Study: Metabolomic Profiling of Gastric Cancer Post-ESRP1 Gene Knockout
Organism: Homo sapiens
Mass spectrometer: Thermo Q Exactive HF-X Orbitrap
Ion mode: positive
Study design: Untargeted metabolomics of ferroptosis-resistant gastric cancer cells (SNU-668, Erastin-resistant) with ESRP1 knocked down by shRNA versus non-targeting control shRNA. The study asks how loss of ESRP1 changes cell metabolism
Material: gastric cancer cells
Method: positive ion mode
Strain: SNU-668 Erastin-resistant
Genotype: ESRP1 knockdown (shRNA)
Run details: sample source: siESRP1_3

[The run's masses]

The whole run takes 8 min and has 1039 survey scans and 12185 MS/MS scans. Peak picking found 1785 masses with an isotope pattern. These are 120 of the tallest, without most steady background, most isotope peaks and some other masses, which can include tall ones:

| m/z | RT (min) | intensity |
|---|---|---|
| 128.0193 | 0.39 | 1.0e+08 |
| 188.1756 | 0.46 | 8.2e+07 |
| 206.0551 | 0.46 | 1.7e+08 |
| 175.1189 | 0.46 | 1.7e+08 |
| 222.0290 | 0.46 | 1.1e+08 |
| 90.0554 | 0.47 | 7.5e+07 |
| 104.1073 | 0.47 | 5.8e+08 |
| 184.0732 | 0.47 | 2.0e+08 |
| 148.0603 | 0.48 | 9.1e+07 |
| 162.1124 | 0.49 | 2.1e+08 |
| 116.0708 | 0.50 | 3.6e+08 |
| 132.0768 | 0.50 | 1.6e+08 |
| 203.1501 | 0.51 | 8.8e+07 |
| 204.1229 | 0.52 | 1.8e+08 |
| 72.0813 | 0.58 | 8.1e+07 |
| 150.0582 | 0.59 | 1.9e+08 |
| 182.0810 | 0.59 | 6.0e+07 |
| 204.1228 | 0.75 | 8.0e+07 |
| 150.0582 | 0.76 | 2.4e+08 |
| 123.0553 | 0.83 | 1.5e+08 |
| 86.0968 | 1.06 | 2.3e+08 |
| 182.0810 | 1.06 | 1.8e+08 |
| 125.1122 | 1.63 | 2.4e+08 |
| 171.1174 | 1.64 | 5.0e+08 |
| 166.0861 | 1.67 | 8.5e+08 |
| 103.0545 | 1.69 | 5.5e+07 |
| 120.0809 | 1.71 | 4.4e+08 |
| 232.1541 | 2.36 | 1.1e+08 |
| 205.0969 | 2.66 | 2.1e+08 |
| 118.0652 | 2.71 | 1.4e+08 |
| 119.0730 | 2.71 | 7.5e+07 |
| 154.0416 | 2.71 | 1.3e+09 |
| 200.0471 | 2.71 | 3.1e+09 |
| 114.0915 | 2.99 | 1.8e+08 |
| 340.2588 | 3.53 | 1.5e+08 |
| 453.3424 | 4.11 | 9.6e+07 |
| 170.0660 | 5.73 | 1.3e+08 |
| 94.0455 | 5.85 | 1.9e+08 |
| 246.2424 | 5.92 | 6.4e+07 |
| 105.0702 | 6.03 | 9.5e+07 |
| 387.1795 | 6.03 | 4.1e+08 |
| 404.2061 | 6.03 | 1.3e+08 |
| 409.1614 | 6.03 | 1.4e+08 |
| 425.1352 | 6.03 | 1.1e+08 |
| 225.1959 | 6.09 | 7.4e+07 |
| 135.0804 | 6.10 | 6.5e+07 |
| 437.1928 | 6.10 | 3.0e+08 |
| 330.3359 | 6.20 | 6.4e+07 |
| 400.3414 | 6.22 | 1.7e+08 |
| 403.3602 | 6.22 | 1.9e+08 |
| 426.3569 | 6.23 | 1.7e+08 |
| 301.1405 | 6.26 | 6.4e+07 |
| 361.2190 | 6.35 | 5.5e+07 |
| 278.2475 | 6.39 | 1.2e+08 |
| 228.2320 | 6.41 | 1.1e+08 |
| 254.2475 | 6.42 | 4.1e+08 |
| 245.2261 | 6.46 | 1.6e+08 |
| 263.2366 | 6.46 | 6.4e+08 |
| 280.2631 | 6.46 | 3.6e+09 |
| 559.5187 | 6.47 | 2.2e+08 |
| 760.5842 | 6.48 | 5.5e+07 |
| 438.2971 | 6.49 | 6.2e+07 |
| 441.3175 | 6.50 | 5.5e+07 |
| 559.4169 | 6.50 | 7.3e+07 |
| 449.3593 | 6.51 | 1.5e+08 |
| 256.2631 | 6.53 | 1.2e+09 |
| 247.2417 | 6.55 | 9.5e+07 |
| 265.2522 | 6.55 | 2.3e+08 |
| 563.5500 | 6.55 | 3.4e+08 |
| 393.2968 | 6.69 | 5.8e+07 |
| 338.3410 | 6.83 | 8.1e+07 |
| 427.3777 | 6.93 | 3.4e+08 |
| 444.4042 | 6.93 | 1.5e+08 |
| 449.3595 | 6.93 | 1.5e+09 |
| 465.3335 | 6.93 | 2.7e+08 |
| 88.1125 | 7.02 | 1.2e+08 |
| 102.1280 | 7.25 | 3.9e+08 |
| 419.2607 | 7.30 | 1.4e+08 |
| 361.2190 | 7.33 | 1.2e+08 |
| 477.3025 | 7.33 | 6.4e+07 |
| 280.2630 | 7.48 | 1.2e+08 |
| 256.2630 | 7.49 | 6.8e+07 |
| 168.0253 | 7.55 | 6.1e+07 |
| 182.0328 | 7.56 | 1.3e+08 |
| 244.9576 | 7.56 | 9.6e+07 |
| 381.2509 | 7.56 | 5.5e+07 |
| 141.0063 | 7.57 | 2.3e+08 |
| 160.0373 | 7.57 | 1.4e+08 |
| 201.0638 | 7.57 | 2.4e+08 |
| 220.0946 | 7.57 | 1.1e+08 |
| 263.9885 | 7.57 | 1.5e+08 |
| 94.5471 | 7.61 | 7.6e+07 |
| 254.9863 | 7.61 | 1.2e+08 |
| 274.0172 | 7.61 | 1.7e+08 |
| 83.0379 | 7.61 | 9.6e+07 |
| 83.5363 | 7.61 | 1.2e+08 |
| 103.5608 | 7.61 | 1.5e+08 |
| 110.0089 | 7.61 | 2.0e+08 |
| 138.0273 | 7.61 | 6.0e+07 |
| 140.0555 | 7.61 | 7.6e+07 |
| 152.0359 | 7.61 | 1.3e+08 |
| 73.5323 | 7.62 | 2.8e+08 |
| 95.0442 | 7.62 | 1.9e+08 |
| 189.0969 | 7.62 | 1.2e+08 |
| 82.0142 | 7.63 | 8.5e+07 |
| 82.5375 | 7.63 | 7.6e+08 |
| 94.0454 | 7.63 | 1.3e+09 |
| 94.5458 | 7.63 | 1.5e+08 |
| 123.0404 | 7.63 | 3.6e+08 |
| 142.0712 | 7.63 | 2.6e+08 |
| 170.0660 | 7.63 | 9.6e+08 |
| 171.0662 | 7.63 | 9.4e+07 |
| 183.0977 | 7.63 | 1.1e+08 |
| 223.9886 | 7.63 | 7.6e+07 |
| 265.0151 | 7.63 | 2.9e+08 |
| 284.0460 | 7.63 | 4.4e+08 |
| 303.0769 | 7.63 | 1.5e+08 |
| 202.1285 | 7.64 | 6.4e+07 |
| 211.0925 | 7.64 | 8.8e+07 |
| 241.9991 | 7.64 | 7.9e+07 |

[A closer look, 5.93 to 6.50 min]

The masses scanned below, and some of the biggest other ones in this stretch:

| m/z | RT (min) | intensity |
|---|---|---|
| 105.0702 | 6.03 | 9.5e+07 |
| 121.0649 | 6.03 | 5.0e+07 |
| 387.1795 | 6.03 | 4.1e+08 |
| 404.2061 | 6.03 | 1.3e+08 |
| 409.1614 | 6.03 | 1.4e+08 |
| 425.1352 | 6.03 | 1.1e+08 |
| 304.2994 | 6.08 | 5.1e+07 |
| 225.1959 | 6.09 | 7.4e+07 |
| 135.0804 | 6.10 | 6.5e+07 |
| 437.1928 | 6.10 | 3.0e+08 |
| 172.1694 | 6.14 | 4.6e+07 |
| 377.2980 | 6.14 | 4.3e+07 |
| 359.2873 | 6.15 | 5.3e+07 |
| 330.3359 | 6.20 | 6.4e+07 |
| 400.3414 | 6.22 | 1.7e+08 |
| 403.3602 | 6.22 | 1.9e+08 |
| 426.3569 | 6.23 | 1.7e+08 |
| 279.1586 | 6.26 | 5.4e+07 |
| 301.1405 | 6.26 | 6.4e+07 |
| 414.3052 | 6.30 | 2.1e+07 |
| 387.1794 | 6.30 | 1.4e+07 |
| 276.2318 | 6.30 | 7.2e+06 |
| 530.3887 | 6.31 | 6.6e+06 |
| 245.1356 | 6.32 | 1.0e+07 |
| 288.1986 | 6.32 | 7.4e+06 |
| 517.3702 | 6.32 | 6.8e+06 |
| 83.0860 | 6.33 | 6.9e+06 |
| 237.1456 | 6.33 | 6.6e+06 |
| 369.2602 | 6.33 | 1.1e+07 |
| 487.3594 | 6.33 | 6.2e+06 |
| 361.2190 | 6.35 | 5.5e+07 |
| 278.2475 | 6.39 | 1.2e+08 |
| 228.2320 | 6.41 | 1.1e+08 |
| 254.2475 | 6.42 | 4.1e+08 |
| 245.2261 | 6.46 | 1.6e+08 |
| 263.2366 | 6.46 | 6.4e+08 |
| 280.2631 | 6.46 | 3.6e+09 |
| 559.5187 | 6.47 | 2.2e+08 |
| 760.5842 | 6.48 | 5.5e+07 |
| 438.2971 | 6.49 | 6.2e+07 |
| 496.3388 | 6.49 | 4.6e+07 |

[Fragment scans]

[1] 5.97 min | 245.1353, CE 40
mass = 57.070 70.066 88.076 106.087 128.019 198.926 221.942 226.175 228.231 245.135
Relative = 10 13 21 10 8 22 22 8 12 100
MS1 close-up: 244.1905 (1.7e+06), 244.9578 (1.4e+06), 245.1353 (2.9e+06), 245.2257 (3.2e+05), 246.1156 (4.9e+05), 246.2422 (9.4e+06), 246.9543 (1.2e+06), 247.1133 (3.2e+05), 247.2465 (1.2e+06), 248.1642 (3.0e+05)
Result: By mass alone: 106.087 C4H12NO2+, 57.070 C4H9+.

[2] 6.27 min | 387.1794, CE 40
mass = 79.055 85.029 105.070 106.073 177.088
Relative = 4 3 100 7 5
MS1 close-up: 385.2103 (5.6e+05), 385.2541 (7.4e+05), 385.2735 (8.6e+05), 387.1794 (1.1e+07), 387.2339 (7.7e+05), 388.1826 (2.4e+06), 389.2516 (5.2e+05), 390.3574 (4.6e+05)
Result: [M+H]+ of C22H26O6; best candidate, uncertain: Cc1ccc(C2OC3COC(c4ccc(C)cc4)OC3C(C(O)CO)O2)cc1.
Peaks: 105.070: C8H9+
Chance of each structure for C22H26O6 [M+H]+: Cc1ccc(C2OC3COC(c4ccc(C)cc4)OC3C(C(O)CO)O2)cc1 (0.59) | none of these (0.41)

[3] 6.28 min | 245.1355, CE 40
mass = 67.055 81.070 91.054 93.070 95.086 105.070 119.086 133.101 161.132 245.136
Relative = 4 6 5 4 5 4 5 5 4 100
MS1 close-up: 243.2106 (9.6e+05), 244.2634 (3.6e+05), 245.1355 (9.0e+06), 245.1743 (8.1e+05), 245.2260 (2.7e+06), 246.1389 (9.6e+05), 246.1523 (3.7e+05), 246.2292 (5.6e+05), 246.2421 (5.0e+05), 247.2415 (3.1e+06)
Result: By mass alone: 133.101 C10H13+, 119.086 C9H11+, 105.070 C8H9+, 95.086 C7H11+, 93.070 C7H9+, 91.054 C7H7+, 81.070 C6H9+, 67.055 C5H7+. Often a marker: 91.054 (benzyl or tropylium); isomers are possible.

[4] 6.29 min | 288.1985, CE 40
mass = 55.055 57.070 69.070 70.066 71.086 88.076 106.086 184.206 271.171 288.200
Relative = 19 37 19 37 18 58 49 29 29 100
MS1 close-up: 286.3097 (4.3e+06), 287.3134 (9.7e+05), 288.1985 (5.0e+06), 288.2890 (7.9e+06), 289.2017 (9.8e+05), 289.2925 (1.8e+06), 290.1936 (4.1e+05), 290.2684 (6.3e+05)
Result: [M+H]+ of C15H29NO2S; a weak lead is 2-undecyl-1,3-thiazolidine-4-carboxylic Acid, CCCCCCCCCCCC1NC(C(=O)O)CS1 or something close to it. Class: Carboxylic acids and derivatives. The spectrum may be mixed.
Peaks: 55.055: C4H7+ | 57.070: C4H9+ | 69.070: C5H9+ | 70.066: C4H8N+ | 71.086: C5H11+ | 88.076: C4H10NO+ | 106.086: C4H12NO2+ | 184.206: C12H26N+ | 288.200: precursor

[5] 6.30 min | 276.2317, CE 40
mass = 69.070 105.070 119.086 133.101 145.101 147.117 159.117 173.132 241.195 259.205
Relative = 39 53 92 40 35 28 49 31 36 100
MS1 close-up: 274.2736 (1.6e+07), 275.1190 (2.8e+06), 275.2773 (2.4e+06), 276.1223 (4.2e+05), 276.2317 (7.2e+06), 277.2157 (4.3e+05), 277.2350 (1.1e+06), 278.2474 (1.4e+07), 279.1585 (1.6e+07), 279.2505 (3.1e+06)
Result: Precursor loses H2O + NH3 to 241.195. By mass alone: 159.117 C12H15+, 147.117 C11H15+, 145.101 C11H13+, 133.101 C10H13+, 119.086 C9H11+, 105.070 C8H9+, 69.070 C5H9+.

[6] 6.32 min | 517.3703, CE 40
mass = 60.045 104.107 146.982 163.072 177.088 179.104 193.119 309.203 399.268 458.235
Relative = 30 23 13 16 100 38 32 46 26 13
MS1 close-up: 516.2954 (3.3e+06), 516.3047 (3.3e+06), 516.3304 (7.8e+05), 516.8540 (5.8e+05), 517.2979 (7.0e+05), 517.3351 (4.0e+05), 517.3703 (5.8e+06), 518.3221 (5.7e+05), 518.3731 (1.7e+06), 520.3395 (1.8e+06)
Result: By mass alone: 104.107 C5H14NO+, 60.045 C2H6NO+. Often a marker: 104.107 (choline); isomers are possible.

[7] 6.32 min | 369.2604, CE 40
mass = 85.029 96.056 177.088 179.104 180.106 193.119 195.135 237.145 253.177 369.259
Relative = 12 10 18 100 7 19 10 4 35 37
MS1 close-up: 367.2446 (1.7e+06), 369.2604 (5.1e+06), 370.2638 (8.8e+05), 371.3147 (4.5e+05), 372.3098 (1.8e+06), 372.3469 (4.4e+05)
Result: By mass alone: 96.056 C4H6N3+, 85.029 C4H5O2+. Formula candidates: C17H33N6O3+ 0.36.

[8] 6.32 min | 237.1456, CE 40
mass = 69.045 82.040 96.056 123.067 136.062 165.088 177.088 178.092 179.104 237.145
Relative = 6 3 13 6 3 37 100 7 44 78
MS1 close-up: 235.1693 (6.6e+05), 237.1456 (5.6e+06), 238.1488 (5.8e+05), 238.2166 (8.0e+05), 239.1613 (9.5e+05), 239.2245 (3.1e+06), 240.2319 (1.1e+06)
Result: Formula candidates: C10H17N6O+ 0.51. Under C10H17N6O+: fragment formulas: 179.104 C7H11N6+, 177.088 C7H9N6+, 165.088 C6H9N6+, 123.067 C5H7N4+, 96.056 C4H6N3+, 69.045 C3H5N2+.

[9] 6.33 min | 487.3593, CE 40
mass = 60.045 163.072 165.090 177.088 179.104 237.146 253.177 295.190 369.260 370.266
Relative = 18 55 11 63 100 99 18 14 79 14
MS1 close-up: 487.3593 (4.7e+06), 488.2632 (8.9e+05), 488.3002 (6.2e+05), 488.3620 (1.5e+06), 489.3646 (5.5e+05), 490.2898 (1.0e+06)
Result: By mass alone: 60.045 C2H6NO+.

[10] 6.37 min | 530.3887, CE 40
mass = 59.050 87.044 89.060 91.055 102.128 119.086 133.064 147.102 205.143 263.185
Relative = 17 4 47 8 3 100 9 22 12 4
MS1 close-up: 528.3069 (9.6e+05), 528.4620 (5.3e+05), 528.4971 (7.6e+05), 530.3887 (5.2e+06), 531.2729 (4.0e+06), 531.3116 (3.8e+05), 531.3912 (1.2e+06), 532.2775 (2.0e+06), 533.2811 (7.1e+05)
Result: Best ion formula, uncertain: C25H56NO10+.
Peaks: 59.050: C3H7O+ | 87.044: C4H7O2+ | 89.060: C4H9O2+ | 91.055: C7H7+ | 119.086: C9H11+ | 133.064: C9H9O+ | 147.102: C7H15O3+ | 205.143: C10H21O4+ | 263.185: C13H27O5+
Chance of each structure for C25H52O10 [M+NH4]+: CC(CO)OCC(C)OCC(C)OCC(C)OCC(C)OCC(C)OCC(C)OCCOCCO (in silico) (0.09) | COCC(O)COC(C)COC(C)COC(C)COC(C)COC(C)COC(C)COC(C)CO (0.07) | none of these (0.84)

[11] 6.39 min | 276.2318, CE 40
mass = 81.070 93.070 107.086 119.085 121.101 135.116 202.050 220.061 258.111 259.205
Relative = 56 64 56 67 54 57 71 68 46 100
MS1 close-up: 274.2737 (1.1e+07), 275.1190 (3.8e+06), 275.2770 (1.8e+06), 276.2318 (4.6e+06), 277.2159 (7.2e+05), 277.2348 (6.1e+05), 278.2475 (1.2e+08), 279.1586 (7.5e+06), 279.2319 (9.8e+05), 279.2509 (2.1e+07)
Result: Precursor loses NH3 to 259.205. By mass alone: 119.085 C9H11+, 107.086 C8H11+, 93.070 C7H9+, 81.070 C6H9+.

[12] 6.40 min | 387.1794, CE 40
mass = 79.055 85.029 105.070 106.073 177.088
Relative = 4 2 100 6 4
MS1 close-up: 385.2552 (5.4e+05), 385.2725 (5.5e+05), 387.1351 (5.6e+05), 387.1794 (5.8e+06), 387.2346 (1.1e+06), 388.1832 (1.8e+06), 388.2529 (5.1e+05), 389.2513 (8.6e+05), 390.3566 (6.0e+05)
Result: [M+H]+ of C22H26O6; best candidate, uncertain: Cc1ccc(C2OC3COC(c4ccc(C)cc4)OC3C(C(O)CO)O2)cc1.
Peaks: 105.070: C8H9+
Chance of each structure for C22H26O6 [M+H]+: Cc1ccc(C2OC3COC(c4ccc(C)cc4)OC3C(C(O)CO)O2)cc1 (0.59) | none of these (0.41)

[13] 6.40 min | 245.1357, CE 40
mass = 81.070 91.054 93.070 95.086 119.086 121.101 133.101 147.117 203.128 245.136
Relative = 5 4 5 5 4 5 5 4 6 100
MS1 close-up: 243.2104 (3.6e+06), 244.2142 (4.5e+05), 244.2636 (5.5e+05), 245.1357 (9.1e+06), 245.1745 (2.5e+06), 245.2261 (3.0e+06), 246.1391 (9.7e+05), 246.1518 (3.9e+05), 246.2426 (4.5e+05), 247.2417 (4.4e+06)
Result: By mass alone: 147.117 C11H15+, 133.101 C10H13+, 121.101 C9H13+, 119.086 C9H11+, 95.086 C7H11+, 93.070 C7H9+, 91.054 C7H7+, 81.070 C6H9+. Often a marker: 91.054 (benzyl or tropylium); isomers are possible.

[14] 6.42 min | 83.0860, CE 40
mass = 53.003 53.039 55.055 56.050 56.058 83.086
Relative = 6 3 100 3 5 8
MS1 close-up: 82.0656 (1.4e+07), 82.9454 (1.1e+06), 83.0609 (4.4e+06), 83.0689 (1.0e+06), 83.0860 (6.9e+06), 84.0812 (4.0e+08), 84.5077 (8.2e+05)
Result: Precursor loses C2H4 to 55.055. By mass alone: 55.055 C4H7+. The spectrum may be mixed.

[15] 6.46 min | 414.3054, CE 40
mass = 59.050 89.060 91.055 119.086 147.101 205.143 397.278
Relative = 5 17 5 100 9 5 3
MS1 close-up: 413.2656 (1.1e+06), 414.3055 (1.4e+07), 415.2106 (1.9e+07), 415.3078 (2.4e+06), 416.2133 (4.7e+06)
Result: Ion C19H44NO8+, likely [M+NH4]+ of C19H40O8; structure open.
Peaks: 59.050: C3H7O+ | 89.060: C4H9O2+ | 91.055: C7H7+ | 119.086: C9H11+ | 147.101: C7H15O3+ | 205.143: C10H21O4+

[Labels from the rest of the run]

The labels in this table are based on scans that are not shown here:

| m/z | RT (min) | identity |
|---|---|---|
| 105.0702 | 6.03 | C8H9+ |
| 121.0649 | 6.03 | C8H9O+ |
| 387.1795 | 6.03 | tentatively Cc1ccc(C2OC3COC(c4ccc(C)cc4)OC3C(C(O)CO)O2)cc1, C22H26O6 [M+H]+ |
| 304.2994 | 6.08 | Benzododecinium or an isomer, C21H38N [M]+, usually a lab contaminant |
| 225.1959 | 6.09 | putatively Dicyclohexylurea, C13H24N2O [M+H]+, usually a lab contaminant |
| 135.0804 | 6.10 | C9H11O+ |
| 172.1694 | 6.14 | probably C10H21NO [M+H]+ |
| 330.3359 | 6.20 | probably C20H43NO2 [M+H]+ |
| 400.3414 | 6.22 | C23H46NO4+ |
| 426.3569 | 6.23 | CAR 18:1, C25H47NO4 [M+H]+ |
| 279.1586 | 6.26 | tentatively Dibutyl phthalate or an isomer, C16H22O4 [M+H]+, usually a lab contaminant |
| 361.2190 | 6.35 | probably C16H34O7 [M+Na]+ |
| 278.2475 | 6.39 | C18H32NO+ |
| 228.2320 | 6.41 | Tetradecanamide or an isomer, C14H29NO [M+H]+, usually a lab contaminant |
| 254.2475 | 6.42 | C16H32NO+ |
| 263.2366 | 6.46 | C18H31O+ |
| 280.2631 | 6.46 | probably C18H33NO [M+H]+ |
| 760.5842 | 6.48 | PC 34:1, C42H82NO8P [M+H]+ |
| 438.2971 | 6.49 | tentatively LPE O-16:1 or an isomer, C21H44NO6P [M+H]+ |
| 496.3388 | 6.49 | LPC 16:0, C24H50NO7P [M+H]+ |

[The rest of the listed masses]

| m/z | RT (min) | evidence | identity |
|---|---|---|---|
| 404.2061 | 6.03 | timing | probably [M+NH4]+ of the molecule that gives 387.1795 (C22H26O6) |
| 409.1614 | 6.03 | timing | probably [M+Na]+ of the molecule that gives 387.1795 (C22H26O6) |
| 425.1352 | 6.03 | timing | probably [M+K]+ of the molecule that gives 387.1795 (C22H26O6) |
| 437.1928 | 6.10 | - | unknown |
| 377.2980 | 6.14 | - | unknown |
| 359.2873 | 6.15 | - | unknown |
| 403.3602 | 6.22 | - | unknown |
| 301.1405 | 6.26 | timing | probably [M+Na]+ of the molecule that gives 279.1586 (tentatively Dibutyl phthalate or an isomer), usually a lab contaminant |
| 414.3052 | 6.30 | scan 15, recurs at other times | probably C19H40O8 [M+NH4]+ (perhaps background, or a peak's tail) |
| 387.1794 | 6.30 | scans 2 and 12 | tentatively Cc1ccc(C2OC3COC(c4ccc(C)cc4)OC3C(C(O)CO)O2)cc1, C22H26O6 [M+H]+ |
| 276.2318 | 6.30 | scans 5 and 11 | unknown |
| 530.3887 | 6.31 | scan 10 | tentatively C25H56NO10+ |
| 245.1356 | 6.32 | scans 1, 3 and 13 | unknown |
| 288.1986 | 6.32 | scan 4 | tentatively 2-undecyl-1,3-thiazolidine-4-carboxylic Acid or an isomer, C15H29NO2S [M+H]+ (the spectrum may be mixed) |
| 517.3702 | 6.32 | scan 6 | unknown |
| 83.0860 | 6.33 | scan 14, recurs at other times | unknown (perhaps background, or a peak's tail) |
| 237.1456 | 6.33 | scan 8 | unknown |
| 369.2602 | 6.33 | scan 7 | unknown |
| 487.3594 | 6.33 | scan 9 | unknown |
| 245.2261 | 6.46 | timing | probably [M+H-H2O]+ of the molecule that gives 263.2366 (C18H30O) |
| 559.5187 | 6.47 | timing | probably [2M+H]+ of the molecule that gives 280.2631 (C18H33NO) |

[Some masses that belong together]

- At 6.03 min, 4 masses probably come from one molecule, tentatively Cc1ccc(C2OC3COC(c4ccc(C)cc4)OC3C(C(O)CO)O2)cc1 (C22H26O6): 387.1795 [M+H]+, 409.1614 [M+Na]+, 404.2061 [M+NH4]+ and 425.1352 [M+K]+.
- At 6.26 min, 2 masses probably come from one molecule, tentatively Dibutyl phthalate or an isomer (C16H22O4), usually a lab contaminant: 279.1586 [M+H]+ and 301.1405 [M+Na]+.
- At 6.46 min, 2 masses probably come from one molecule, C18H33NO: 280.2631 [M+H]+ and 559.5187 [2M+H]+.
- At 6.46 min, 2 masses probably come from one molecule, C18H30O: 263.2366 [M+H]+ and 245.2261 [M+H-H2O]+.